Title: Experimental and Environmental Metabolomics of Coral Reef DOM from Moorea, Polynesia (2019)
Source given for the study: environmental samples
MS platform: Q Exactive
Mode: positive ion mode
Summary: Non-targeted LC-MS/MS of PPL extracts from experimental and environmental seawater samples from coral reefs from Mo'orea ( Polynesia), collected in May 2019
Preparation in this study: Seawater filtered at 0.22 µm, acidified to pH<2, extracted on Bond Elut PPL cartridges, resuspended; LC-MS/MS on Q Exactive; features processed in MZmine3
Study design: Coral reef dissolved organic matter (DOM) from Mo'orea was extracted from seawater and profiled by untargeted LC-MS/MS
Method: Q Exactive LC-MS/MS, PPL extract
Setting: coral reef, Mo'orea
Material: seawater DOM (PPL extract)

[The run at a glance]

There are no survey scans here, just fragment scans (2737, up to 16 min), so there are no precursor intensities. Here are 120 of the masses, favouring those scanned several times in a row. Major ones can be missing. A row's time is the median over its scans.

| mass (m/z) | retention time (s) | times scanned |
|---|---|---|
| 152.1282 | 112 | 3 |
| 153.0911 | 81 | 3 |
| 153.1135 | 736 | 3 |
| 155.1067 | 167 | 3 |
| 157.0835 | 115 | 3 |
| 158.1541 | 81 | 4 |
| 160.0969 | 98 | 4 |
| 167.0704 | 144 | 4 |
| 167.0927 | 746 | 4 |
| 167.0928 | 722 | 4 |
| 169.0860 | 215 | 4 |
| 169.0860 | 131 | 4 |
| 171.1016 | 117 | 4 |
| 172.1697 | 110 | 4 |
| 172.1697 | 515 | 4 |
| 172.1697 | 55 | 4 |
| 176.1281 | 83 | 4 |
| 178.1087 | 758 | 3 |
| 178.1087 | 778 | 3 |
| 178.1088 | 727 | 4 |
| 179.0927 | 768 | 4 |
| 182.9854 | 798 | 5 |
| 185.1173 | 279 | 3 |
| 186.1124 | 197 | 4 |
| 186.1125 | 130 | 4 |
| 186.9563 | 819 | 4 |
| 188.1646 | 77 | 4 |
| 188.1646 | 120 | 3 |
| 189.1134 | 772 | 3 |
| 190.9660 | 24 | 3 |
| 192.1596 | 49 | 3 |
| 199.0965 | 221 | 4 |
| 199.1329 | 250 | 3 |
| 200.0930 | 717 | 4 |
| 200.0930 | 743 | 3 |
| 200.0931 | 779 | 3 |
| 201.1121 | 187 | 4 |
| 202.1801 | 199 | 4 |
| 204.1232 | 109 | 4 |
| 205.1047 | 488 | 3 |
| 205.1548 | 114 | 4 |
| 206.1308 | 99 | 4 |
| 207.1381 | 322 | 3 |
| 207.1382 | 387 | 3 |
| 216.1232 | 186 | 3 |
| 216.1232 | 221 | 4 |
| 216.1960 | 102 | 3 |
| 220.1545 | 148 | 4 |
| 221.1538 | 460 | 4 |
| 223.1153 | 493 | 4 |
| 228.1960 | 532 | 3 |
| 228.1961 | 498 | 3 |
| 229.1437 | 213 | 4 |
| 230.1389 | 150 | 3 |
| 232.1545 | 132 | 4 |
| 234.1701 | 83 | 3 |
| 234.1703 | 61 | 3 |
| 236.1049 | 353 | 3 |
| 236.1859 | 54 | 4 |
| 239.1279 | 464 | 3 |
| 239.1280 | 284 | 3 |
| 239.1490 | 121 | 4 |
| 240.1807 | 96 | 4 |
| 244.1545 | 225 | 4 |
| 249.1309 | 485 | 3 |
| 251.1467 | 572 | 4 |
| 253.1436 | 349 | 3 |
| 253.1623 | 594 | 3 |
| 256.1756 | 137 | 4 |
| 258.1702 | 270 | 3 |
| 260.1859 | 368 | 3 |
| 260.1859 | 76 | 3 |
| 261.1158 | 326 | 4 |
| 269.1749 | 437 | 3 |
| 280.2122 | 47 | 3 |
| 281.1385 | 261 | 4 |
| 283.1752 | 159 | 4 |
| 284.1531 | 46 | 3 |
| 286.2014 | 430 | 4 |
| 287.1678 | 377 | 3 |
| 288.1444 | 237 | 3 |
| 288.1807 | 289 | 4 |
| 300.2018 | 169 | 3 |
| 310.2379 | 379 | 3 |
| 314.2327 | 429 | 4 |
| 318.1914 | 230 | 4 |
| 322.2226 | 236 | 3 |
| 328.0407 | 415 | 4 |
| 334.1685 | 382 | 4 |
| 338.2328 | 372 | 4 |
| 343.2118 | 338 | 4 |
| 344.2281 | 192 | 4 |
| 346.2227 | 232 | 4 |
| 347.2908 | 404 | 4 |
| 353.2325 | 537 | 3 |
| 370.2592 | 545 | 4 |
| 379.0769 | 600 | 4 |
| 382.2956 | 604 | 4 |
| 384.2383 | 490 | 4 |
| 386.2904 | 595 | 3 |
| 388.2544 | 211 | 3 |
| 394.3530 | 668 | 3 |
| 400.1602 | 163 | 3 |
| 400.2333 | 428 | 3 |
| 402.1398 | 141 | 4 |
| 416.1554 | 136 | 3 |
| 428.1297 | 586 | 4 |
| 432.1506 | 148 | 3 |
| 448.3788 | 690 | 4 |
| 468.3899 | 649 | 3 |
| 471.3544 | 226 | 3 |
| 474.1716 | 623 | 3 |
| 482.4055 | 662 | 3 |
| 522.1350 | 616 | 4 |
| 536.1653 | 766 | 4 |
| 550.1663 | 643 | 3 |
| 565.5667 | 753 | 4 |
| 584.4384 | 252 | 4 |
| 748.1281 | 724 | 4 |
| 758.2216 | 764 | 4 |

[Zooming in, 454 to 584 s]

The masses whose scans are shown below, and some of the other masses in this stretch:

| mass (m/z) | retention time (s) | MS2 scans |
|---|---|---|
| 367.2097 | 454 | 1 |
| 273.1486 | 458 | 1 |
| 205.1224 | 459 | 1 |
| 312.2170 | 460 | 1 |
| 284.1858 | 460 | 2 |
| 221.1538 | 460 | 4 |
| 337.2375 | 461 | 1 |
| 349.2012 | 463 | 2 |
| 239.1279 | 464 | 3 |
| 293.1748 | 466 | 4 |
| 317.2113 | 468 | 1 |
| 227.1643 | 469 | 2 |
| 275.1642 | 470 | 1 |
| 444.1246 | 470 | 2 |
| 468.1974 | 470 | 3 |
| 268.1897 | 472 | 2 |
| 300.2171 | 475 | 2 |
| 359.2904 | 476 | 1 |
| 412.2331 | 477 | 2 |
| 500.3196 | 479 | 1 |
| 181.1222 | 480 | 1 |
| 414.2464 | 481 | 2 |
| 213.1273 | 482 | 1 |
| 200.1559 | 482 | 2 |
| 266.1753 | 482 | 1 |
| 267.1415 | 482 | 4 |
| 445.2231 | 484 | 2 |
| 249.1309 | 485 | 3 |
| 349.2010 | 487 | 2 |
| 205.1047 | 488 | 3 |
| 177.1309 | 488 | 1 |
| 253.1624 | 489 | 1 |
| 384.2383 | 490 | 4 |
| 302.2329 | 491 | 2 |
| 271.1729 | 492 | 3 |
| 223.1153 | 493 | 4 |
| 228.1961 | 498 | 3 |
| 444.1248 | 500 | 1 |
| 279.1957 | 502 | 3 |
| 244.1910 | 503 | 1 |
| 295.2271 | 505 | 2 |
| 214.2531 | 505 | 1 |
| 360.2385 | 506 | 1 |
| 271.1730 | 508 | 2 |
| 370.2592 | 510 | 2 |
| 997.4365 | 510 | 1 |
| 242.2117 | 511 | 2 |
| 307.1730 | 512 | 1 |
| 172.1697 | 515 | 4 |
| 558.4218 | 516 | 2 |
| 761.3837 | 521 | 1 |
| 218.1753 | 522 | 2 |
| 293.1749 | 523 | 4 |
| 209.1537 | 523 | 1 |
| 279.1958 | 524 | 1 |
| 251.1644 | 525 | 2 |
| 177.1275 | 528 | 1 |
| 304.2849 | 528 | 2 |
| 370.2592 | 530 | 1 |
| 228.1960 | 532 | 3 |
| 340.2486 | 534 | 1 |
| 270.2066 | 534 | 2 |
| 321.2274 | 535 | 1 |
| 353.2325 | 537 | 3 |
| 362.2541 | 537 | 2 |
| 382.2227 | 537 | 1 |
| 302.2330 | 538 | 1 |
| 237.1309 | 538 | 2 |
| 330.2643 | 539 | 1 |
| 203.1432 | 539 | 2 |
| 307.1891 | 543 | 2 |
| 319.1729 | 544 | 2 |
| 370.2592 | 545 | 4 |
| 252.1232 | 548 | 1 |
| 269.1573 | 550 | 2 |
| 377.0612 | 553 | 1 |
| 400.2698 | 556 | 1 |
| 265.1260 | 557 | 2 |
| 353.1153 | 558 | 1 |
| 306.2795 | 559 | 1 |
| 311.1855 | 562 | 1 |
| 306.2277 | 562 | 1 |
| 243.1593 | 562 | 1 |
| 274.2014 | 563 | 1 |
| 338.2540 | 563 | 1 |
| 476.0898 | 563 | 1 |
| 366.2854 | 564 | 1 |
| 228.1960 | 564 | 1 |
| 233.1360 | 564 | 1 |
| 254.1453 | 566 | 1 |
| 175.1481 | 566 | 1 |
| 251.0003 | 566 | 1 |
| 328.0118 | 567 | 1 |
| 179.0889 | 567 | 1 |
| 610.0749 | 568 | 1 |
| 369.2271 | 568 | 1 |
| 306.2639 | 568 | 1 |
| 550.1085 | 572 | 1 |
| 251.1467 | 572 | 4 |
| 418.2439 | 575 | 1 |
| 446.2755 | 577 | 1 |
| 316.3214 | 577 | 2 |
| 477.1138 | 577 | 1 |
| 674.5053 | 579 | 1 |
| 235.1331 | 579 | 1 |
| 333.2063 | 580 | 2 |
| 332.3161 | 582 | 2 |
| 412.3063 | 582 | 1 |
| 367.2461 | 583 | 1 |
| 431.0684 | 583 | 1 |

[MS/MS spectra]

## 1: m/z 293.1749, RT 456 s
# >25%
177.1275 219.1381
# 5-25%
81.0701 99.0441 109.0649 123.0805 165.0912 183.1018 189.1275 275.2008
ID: Assigned product ions: 219.1381 C14H19O2+, 177.1275 C12H17O+. The ion is C17H25O4+. Confidence 1.00.

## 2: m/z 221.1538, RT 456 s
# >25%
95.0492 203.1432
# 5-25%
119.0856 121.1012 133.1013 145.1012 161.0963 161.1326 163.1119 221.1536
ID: The ion is C14H21O2+. Confidence 1.00.

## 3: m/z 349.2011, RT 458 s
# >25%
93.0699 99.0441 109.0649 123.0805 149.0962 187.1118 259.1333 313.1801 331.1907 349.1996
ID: The ion is C20H29O5+. Confidence 0.99.

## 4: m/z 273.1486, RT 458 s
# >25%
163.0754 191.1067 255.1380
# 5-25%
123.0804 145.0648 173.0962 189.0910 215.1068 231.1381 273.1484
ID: Peaks explained: 191.1067 C12H15O2+, 163.0754 C10H11O2+. The ion is C17H21O3+. Confidence 1.00.

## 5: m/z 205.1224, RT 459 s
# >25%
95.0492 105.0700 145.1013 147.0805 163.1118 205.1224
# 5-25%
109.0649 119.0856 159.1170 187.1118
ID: Peaks explained: 163.1118 C11H15O+, 147.0805 C10H11O+. The ion is C13H17O2+. Confidence 1.00.

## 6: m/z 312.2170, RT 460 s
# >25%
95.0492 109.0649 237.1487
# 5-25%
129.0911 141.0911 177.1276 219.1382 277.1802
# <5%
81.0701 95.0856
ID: Assigned product ions: 277.1802 C17H25O3+, 237.1487 C14H21O3+, 219.1382 C14H19O2+, 141.0911 C8H13O2+, 109.0649 C7H9O+, 95.0492 C6H7O+. The ion is C17H30NO4+. Confidence 1.00.

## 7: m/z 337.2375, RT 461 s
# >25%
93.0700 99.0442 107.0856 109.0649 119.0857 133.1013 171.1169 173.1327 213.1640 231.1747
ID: The ion is C20H33O4+. Confidence 1.00.

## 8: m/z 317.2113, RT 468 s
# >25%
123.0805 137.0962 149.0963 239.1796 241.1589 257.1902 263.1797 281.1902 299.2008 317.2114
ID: Fragments: 299.2008 C20H27O2+, 281.1902 C20H25O+, 263.1797 C20H23+, 257.1902 C18H25O+, 239.1796 C18H23+, 137.0962 C9H13O+. Likely formula C20H28O3 ([M+H]+, ion C20H29O3+). Confidence 0.78.

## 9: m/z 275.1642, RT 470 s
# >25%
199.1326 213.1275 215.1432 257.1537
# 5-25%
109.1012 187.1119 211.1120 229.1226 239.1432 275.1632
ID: Assigned ions: 257.1537 C17H21O2+, 215.1432 C15H19O+, 213.1275 C15H17O+, 199.1326 C11H19O3+. The ion is C17H23O3+. Confidence 1.00.

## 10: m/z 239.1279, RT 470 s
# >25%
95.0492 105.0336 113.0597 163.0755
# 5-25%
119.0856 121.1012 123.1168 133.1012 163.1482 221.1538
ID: Fragment formulas: 163.0755 C10H11O2+, 105.0336 C7H5O+. Likely formula C13H18O4 ([M+H]+, ion C13H19O4+). Confidence 0.98. Likely class: Benzene and substituted derivatives.

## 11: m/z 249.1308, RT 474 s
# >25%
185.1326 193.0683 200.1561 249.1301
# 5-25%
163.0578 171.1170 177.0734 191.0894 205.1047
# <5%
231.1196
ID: Assigned ions: 193.0683 C11H13OS+, 185.1326 C14H17+, 177.0734 C11H13S+, 171.1170 C13H15+. Ion formula probably C15H21OS+. Confidence 0.89.

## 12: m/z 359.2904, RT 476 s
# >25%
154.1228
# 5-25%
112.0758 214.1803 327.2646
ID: Ion formula probably C19H39N2O4+. Another ion of the same compound would help confirm this. Confidence 0.63.

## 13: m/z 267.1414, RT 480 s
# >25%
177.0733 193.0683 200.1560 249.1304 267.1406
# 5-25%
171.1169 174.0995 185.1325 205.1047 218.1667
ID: Peaks explained: 249.1304 C15H21OS+, 205.1047 C13H17S+, 193.0683 C11H13OS+, 177.0733 C11H13S+. The ion is C15H23O2S+. Confidence 0.97.

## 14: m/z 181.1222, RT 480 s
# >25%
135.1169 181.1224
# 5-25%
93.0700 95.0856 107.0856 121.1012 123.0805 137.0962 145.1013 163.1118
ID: Neutral losses: H2O (water) to 163.1118, H4O2 (two waters) to 145.1013, CH2O2 (formic acid (or H2O + CO)) to 135.1169. Level 2: Dihydroactinidiolide | C11H16O2 | [M+H]+ | CC1(C)CCCC2(C)OC(=O)C=C12. (Benzofurans)

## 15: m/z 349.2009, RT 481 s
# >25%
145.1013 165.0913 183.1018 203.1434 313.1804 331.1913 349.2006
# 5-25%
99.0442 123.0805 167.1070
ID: The ion is C20H29O5+. Confidence 0.99.

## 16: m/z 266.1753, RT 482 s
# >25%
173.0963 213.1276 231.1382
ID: Assigned ions: 231.1382 C15H19O2+, 173.0963 C12H13O+. The ion is C15H24NO3+. Confidence 1.00.

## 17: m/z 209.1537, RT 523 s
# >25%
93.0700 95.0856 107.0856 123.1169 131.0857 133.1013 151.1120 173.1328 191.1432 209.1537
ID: Peaks explained: 107.0856 C8H11+, 95.0856 C7H11+. The ion is C13H21O2+. Confidence 1.00.

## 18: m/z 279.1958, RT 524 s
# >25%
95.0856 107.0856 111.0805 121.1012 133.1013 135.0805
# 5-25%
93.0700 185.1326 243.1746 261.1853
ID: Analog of ilicic acid (C=C(C(=O)O)C1CCC2(C)CCCC(C)(O)C2C1); mass difference +26.0157, +C2H2. Likely C17H26O3, observed as [M+H]+. The formula is firmer than the structure.

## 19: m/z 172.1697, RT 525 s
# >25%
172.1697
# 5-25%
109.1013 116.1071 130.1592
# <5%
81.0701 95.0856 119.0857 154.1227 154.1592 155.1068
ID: Fragment formulas: 130.1592 C8H20N+, 116.1071 C6H14NO+, 109.1013 C8H13+, 95.0856 C7H11+. Likely formula C10H21NO ([M+H]+, ion C10H22NO+). Confidence 0.97.
Possible structures for C10H21NO [M+H]+ (probability): N,N-Dibutylacetamide, CCCCN(CCCC)C(C)=O: 0.14 | none of these: 0.86

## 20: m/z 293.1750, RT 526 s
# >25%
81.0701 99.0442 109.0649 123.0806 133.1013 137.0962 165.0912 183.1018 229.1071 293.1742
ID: Fragment formulas: 183.1018 C10H15O3+, 165.0912 C10H13O2+, 109.0649 C7H9O+. The ion is C17H25O4+. Confidence 0.98.

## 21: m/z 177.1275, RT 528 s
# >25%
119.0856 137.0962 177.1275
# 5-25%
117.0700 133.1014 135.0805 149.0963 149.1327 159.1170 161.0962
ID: Fragments: 161.0962 C11H13O+, 159.1170 C12H15+, 149.1327 C11H17+, 137.0962 C9H13O+, 135.0805 C9H11O+, 119.0856 C9H11+. The ion is C12H17O+. Confidence 0.98.

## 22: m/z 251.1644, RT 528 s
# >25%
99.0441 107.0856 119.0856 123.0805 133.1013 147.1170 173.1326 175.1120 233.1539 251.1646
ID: Fragments: 233.1539 C15H21O2+, 175.1120 C12H15O+, 173.1326 C13H17+, 119.0856 C9H11+, 107.0856 C8H11+, 99.0441 C5H7O2+. The ion is C15H23O3+. Confidence 1.00.

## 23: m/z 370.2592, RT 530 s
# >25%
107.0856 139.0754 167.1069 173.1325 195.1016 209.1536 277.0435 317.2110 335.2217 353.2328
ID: Assigned ions: 353.2328 C20H33O5+, 335.2217 C20H31O4+. Likely formula C20H32O5 ([M+NH4]+, ion C20H36NO5+). Confidence 0.98.

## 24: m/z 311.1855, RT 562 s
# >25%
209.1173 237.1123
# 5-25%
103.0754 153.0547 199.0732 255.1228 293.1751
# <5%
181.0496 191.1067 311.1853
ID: Likely formula C17H26O5 ([M+H]+, ion C17H27O5+). Confidence 0.83.

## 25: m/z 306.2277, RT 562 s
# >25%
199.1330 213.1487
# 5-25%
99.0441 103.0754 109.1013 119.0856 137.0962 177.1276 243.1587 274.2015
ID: The ion is C15H32NO5+. Another ion of the same compound would help confirm this. Confidence 0.95.

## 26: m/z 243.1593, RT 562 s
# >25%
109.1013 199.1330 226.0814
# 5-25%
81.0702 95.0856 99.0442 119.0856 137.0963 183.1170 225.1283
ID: Assigned product ions: 199.1330 C11H19O3+, 109.1013 C8H13+. Ion formula probably C13H23O4+. Confidence 0.85.

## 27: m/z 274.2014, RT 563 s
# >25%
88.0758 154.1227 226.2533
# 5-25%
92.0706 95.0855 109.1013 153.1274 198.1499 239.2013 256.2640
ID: Fragment formulas: 154.1227 C9H16NO+, 109.1013 C8H13+. The ion is C14H28NO4+. Confidence 0.91.

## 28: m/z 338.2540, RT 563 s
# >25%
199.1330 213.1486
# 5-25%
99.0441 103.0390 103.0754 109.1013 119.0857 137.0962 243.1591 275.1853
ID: Assigned product ions: 109.1013 C8H13+, 103.0754 C5H11O2+. Likely formula C16H32O6 ([M+NH4]+, ion C16H36NO6+). Some main peaks are unassigned, so the spectrum may be mixed.

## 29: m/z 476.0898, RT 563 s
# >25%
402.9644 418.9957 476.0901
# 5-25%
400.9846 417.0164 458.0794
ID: Mass differences fit H2O to 458.0794, C3H9N to 417.0164.

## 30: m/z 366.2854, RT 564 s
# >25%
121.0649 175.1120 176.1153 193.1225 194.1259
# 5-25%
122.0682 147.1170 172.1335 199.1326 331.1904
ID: Ion formula probably C18H40NO6+. Another ion of the same compound would help confirm this. Confidence 0.60.

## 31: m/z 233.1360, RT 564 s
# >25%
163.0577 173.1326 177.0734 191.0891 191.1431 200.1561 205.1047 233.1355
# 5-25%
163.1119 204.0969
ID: Ion formula probably C15H21S+. Another ion of the same compound would help confirm this. Confidence 0.85.

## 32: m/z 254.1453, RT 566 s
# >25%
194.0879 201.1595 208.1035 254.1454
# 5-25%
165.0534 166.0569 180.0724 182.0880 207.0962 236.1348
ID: Mass differences fit H2O to 236.1348, C2H6O to 208.1035.

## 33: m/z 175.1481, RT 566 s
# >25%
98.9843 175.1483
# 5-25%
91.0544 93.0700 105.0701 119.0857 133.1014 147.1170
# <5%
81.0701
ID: Assigned ions: 119.0857 C9H11+, 105.0701 C8H9+. The ion is C13H19+. Possibly formed in the source. Some main peaks are unassigned, so the spectrum may be mixed.

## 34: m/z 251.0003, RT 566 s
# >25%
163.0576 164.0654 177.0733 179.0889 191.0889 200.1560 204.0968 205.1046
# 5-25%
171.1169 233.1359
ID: Likely formula C6H13Cl2O4P ([M+H]+, ion C6H14Cl2O4P+). Some main peaks are unassigned, so the spectrum may be mixed.

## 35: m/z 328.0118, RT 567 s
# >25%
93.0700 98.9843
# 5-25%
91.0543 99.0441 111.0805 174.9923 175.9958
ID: Ion formula probably C9H19Cl3O4P+. What was isolated is the M+1 isotope of that ion. Confidence 0.77.

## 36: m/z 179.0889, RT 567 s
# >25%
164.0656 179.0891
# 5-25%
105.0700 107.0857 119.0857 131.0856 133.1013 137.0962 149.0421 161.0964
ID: Peaks explained: 149.0421 C9H9S+, 119.0857 C9H11+, 107.0857 C8H11+, 105.0700 C8H9+. Ion formula probably C11H15S+. Confidence 0.72.

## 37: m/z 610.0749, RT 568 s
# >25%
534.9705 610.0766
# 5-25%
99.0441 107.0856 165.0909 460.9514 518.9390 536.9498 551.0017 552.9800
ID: Formula candidates: C17H24NO23+ 0.37. Mass differences fit C3H9N to 551.0017. Fragments with one fitting formula: 107.0856 C8H11+, 99.0441 C5H7O2+.

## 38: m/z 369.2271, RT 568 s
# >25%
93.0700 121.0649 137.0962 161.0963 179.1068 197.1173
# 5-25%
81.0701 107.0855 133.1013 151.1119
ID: Assigned product ions: 197.1173 C11H17O3+, 179.1068 C11H15O2+, 161.0963 C11H13O+, 137.0962 C9H13O+, 121.0649 C8H9O+, 93.0700 C7H9+. Likely formula C20H32O6 ([M+H]+, ion C20H33O6+). Confidence 0.79.

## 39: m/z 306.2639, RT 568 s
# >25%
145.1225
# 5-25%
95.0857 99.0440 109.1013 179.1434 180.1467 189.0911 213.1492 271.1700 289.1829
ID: Ion formula probably C16H36NO4+. This scan alone may not settle the call. Confidence 0.74.

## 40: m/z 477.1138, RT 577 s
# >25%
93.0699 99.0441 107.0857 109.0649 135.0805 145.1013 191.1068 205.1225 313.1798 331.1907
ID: Formula candidates: C21H21N2O11+ 0.73. Top candidate: [M+H]+ of C21H20N2O11. If C21H21N2O11+: peaks explained: 205.1225 C13H17O2+, 191.1068 C12H15O2+, 145.1013 C11H13+, 135.0805 C9H11O+, 109.0649 C7H9O+, 99.0441 C5H7O2+.

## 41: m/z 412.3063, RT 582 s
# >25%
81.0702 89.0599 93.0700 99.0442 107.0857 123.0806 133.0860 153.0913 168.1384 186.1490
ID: Fragments: 186.1490 C10H20NO2+, 168.1384 C10H18NO+, 153.0913 C9H13O2+, 107.0857 C8H11+, 99.0442 C5H7O2+, 93.0700 C7H9+. Likely formula C23H41NO5 ([M+H]+, ion C23H42NO5+). Confidence 0.89.

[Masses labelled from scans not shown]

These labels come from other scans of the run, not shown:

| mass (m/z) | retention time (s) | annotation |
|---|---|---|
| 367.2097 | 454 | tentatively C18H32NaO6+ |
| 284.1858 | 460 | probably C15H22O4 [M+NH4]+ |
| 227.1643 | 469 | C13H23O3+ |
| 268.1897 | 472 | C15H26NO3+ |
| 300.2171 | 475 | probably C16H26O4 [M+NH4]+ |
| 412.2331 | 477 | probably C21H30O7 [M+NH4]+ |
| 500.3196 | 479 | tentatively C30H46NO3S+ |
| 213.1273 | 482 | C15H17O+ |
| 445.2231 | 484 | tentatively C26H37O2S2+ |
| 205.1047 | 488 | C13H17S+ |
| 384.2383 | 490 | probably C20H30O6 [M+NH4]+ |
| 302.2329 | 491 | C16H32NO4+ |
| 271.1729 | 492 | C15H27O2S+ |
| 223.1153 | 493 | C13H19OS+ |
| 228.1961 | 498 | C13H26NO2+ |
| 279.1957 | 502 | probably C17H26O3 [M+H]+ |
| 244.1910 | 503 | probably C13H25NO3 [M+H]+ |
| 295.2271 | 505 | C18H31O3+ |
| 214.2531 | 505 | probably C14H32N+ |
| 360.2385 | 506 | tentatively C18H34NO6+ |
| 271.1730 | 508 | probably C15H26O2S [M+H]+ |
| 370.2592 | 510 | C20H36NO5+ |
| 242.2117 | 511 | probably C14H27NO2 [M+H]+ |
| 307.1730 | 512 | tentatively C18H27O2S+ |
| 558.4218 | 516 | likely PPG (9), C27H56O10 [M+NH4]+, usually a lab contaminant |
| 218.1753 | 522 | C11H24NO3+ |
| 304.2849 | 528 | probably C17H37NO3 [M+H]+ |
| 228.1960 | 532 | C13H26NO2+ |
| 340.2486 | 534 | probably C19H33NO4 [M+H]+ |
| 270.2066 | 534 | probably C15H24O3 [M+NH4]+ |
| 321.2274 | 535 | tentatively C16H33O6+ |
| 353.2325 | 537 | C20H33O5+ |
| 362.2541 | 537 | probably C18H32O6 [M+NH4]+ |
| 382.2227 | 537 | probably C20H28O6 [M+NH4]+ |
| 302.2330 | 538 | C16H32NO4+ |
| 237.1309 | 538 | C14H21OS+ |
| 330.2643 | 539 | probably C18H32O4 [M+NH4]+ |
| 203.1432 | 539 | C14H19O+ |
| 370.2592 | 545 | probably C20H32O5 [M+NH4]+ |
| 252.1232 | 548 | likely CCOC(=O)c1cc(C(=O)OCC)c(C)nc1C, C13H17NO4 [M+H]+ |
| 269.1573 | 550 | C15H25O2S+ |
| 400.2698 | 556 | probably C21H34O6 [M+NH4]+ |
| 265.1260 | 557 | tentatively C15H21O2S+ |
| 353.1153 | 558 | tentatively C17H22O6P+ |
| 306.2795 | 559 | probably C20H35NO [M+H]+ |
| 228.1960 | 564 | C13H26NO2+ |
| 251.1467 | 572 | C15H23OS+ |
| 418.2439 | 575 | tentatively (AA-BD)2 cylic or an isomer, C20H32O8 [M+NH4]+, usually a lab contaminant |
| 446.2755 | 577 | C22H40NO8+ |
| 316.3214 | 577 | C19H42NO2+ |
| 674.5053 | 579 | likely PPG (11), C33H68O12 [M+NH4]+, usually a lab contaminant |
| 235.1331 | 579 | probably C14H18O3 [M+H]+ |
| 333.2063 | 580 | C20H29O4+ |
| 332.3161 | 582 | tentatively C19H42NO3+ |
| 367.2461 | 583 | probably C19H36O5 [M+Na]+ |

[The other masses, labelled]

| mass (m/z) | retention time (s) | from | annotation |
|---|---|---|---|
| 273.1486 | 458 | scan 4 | C17H21O3+ |
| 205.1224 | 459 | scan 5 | C13H17O2+ |
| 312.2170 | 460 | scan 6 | C17H30NO4+ |
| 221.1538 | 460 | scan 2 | C14H21O2+ |
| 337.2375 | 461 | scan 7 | C20H33O4+ |
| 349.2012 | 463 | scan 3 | C20H29O5+ |
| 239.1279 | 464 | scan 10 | probably C13H18O4 [M+H]+ |
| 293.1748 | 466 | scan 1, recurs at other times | C17H25O4+ (perhaps background, or a peak's tail) |
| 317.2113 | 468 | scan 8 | probably C20H28O3 [M+H]+ |
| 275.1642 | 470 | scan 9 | C17H23O3+ |
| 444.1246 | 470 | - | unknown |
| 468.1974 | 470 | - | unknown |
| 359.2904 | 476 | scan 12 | tentatively C19H39N2O4+ |
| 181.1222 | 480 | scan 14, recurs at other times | putatively Dihydroactinidiolide, C11H16O2 [M+H]+ (perhaps background, or a peak's tail) |
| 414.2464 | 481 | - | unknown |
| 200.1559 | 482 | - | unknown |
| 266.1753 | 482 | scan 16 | C15H24NO3+ |
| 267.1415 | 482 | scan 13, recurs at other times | C15H23O2S+ (perhaps background, or a peak's tail) |
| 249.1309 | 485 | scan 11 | tentatively C15H21OS+ |
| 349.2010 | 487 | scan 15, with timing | probably [M+H-H2O]+ of the molecule that gives 384.2383 (C20H30O6) |
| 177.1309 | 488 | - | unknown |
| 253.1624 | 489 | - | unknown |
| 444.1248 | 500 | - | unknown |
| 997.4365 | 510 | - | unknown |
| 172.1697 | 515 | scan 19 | probably C10H21NO [M+H]+ |
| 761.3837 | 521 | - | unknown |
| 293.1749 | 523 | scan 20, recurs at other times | C17H25O4+ (perhaps background, or a peak's tail) |
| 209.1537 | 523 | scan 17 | C13H21O2+ |
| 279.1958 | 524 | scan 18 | probably C17H26O3 [M+H]+ |
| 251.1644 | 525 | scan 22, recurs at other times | C15H23O3+ (perhaps background, or a peak's tail) |
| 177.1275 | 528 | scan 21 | C12H17O+ |
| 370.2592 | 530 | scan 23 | probably C20H32O5 [M+NH4]+ |
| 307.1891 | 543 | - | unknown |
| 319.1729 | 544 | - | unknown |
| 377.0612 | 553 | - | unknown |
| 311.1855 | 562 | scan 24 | probably C17H26O5 [M+H]+ |
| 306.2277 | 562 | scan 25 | probably C15H32NO5+ |
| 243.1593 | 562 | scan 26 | tentatively C13H23O4+ |
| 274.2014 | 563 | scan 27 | C14H28NO4+ |
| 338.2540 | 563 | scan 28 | probably C16H32O6 [M+NH4]+ (the spectrum may be mixed) |
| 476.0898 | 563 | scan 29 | unknown |
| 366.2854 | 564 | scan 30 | tentatively C18H40NO6+ |
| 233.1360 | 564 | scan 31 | tentatively C15H21S+ |
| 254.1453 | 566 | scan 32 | unknown |
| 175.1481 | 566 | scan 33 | probably C13H19+ (the spectrum may be mixed) |
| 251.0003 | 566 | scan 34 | probably C6H13Cl2O4P [M+H]+ (the spectrum may be mixed) |
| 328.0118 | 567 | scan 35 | perhaps an isotope peak of C9H19Cl3O4P+ |
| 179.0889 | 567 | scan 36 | tentatively C11H15S+ |
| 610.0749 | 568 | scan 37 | unknown |
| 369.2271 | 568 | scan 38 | probably C20H32O6 [M+H]+ |
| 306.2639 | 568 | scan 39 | tentatively C16H36NO4+ |
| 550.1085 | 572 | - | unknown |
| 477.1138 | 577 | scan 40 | unknown |
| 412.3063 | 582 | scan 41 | probably C23H41NO5 [M+H]+ |
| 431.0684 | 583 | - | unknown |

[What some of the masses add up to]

- At 490 s, 2 masses probably come from one molecule, C20H30O6: 384.2383 [M+NH4]+ and 349.2010 [M+H-H2O]+.